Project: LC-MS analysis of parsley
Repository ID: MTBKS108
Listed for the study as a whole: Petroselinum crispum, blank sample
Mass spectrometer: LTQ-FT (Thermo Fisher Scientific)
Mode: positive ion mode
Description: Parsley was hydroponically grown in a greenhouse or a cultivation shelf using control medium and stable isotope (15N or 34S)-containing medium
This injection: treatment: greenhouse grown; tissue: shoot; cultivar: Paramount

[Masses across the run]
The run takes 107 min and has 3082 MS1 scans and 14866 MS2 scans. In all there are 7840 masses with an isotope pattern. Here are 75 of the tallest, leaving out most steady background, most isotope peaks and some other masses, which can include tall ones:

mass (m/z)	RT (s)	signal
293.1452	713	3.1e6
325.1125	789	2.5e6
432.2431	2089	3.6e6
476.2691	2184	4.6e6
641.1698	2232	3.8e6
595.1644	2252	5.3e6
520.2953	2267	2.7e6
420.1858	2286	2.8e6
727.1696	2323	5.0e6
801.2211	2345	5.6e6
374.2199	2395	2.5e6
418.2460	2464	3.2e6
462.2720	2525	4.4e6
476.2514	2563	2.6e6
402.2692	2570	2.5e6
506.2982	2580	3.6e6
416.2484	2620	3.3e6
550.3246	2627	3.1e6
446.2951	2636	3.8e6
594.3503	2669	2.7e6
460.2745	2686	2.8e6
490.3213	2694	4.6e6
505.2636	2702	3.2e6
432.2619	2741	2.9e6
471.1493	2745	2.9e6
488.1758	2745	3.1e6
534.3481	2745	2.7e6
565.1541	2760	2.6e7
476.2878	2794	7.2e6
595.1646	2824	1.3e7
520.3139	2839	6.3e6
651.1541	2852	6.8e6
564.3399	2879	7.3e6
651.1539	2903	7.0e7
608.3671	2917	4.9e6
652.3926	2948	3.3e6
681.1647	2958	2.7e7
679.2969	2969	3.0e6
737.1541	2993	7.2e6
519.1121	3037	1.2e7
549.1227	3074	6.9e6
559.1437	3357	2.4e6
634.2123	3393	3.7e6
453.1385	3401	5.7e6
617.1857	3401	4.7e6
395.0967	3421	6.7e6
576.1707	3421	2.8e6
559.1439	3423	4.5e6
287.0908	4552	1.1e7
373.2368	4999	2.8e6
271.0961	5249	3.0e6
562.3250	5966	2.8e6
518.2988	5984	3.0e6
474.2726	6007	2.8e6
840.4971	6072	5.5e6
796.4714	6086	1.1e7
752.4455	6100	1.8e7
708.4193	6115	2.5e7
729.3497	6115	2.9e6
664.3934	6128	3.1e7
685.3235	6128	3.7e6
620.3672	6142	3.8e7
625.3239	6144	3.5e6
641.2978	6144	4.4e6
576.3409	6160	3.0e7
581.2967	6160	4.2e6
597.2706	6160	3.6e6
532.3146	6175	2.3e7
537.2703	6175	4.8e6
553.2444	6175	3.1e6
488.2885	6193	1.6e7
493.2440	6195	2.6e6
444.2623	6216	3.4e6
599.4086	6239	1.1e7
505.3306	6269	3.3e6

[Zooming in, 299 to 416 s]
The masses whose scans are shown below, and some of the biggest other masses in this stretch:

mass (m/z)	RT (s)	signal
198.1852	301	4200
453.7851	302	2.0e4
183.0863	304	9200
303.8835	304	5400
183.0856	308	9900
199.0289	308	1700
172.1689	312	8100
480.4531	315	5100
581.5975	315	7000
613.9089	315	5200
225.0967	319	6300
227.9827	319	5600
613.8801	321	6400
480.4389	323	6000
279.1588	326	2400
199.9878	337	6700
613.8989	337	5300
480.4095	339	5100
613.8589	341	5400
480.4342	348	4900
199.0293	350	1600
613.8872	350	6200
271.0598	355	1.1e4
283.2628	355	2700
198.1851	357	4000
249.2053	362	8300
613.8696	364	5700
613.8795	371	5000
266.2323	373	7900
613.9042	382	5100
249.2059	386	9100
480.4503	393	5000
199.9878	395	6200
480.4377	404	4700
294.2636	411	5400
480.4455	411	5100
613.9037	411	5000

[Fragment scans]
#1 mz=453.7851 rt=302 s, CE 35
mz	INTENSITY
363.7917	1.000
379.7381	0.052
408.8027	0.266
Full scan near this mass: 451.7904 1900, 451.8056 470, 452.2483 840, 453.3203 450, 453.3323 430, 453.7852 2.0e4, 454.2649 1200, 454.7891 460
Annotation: Likely inorganic or metal-containing ion.

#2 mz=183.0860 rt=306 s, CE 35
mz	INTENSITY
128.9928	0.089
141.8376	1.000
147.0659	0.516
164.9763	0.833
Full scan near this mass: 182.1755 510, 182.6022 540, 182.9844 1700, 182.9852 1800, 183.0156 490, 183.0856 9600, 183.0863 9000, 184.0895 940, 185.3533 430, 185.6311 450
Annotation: Ion formula probably C6H15O6+. Some main peaks are unassigned, so the spectrum may be mixed. The spectrum may be mixed.

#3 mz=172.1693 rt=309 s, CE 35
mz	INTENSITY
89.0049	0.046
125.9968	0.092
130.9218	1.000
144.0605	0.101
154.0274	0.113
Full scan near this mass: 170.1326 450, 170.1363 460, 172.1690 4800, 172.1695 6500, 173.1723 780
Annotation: Ion formula probably C10H22NO+. Some main peaks are unassigned, so the spectrum may be mixed.

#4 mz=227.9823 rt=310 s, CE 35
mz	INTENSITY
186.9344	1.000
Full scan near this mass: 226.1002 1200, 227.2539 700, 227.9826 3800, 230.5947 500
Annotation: Likely inorganic or metal-containing ion. A better scan would help confirm this.

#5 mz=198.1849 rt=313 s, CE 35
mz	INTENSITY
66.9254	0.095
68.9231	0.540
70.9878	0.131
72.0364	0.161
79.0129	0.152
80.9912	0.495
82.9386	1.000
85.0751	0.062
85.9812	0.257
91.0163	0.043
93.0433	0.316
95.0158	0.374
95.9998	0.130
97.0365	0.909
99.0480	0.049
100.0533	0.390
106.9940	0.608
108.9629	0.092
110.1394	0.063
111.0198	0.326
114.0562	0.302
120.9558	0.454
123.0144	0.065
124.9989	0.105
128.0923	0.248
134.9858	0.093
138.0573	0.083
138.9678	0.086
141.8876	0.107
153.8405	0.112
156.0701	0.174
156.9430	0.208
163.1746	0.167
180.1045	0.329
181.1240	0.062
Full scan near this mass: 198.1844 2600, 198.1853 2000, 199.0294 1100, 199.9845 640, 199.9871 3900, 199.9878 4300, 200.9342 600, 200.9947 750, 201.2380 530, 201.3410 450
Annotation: Ion formula probably C12H24NO+. Some main peaks are unassigned, so the spectrum may be mixed.

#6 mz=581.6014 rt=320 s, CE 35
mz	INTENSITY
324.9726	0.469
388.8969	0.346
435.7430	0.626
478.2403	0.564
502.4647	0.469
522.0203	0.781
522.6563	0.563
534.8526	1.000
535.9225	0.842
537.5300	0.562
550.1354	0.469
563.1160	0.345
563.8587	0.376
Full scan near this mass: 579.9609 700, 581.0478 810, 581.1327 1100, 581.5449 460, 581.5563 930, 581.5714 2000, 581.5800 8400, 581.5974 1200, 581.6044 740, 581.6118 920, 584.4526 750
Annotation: Likely inorganic or metal-containing ion. The spectrum may be mixed.

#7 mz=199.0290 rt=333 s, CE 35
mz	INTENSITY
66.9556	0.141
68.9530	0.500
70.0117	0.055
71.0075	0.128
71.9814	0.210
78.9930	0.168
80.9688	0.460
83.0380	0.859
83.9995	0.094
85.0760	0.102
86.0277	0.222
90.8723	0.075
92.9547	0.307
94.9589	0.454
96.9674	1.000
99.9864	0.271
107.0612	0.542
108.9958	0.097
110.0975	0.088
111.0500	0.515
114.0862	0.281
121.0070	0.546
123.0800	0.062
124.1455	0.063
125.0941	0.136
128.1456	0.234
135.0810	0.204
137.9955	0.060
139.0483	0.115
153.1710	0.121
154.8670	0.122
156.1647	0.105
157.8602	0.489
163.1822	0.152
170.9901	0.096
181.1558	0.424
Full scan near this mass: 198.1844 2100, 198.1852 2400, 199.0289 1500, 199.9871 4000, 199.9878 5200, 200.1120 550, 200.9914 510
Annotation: No annotation.

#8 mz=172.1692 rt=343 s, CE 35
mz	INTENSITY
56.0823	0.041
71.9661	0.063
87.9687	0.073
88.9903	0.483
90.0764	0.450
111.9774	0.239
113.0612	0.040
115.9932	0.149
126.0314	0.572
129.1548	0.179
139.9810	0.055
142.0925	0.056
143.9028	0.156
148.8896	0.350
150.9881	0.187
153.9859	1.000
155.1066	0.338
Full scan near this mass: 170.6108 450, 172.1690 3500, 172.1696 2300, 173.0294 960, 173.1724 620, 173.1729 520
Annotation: Ion formula probably C10H22NO+. A better scan would help confirm this. Some main peaks are unassigned, so the spectrum may be mixed.

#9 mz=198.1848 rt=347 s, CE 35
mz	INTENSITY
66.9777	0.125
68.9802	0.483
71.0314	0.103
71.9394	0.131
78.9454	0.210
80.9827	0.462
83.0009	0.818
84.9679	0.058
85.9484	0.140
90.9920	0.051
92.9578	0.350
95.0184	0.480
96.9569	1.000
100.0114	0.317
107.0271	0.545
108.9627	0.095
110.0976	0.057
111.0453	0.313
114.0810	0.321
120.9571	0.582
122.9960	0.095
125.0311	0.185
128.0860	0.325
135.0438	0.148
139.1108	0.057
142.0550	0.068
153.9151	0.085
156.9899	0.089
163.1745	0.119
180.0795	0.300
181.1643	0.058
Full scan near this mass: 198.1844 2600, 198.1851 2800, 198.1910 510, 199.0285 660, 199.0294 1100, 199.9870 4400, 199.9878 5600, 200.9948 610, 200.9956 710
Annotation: Ion formula probably C12H24NO+. A better scan would help confirm this. Some main peaks are unassigned, so the spectrum may be mixed. The spectrum may be mixed.

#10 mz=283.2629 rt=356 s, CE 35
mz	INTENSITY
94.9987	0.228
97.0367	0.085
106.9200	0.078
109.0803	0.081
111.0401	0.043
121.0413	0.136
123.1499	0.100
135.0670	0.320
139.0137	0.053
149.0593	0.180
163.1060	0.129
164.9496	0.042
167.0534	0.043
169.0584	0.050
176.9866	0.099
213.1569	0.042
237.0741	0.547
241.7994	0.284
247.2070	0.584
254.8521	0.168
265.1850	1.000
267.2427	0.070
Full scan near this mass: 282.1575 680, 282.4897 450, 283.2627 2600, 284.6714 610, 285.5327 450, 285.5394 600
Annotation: Ion formula probably C18H35O2+. Some main peaks are unassigned, so the spectrum may be mixed.

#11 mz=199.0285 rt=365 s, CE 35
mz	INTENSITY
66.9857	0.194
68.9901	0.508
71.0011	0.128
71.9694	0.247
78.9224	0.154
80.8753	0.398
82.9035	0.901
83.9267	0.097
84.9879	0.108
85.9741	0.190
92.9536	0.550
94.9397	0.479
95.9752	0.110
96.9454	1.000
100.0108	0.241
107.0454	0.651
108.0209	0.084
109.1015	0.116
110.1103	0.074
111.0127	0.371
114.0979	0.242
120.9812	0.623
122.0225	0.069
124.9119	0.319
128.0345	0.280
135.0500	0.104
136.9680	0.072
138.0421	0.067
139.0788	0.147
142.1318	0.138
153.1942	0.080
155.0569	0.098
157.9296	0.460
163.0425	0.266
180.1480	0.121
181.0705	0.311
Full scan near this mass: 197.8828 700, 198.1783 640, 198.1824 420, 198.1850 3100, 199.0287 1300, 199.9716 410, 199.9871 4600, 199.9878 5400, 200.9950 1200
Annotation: Precursor loses C6H6 to 120.9812, C5H8O4 to 66.9857.

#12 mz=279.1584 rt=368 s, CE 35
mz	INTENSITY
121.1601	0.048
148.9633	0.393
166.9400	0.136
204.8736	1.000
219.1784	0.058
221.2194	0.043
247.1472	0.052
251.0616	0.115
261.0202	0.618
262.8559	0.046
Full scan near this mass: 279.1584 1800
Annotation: Ion formula probably C16H23O4+. A better scan would help confirm this. Some main peaks are unassigned, so the spectrum may be mixed.

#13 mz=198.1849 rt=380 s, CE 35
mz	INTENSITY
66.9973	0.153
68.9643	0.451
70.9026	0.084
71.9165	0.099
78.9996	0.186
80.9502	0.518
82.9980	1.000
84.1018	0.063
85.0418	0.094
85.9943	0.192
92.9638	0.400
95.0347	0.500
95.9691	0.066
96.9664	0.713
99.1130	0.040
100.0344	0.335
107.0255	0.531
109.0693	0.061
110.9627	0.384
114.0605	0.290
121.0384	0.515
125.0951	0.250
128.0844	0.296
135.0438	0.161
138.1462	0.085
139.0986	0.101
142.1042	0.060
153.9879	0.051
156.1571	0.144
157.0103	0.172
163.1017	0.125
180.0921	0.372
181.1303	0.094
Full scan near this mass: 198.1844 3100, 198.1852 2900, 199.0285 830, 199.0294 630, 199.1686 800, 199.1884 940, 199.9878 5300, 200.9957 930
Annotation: Ion formula probably C12H24NO+. Some main peaks are unassigned, so the spectrum may be mixed.

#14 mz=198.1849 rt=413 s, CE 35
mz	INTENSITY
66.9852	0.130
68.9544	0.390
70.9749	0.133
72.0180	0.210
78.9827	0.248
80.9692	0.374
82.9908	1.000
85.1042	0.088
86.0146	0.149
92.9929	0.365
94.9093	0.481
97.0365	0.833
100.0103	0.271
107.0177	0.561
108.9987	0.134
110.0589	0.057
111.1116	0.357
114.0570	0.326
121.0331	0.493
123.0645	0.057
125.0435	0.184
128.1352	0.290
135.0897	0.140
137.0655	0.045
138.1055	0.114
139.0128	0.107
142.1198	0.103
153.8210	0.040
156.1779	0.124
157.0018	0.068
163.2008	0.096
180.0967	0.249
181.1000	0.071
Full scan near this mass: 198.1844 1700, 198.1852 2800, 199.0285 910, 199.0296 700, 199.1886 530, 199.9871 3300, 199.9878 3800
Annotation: Ion formula probably C12H24NO+. A better scan would help confirm this. Some main peaks are unassigned, so the spectrum may be mixed.

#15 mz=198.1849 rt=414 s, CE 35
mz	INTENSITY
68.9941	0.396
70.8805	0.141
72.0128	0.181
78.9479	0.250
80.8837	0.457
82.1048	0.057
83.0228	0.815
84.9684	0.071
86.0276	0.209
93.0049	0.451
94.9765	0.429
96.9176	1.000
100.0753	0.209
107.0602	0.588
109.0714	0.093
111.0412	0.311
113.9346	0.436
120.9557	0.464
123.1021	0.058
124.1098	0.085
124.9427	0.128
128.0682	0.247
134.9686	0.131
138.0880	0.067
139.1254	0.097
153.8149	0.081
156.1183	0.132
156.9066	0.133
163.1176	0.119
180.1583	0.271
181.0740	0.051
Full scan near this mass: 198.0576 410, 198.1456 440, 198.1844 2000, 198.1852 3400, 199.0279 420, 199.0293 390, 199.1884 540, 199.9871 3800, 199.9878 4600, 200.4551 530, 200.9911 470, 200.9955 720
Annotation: Ion formula probably C12H24NO+. A better scan would help confirm this. Some main peaks are unassigned, so the spectrum may be mixed.

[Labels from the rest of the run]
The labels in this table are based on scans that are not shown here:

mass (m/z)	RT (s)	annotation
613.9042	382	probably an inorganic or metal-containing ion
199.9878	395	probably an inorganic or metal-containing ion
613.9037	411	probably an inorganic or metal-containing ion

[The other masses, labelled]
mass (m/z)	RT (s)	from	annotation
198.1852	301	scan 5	tentatively C12H24NO+ (the spectrum may be mixed)
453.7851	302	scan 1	probably an inorganic or metal-containing ion
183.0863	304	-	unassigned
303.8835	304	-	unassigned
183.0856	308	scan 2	tentatively C6H15O6+ (the spectrum may be mixed)
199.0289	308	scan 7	unassigned
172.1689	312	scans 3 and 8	tentatively C10H22NO+ (the spectrum may be mixed)
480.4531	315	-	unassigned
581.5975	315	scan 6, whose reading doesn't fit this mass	unassigned
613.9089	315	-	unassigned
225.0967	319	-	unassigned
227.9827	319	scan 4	probably an inorganic or metal-containing ion
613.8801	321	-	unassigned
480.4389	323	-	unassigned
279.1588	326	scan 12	tentatively C16H23O4+ (the spectrum may be mixed)
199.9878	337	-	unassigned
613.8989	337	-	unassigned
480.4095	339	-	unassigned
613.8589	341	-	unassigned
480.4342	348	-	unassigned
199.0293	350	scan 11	unassigned
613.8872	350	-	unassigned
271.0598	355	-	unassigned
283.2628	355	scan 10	tentatively C18H35O2+ (the spectrum may be mixed)
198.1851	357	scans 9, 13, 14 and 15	tentatively C12H24NO+ (the spectrum may be mixed)
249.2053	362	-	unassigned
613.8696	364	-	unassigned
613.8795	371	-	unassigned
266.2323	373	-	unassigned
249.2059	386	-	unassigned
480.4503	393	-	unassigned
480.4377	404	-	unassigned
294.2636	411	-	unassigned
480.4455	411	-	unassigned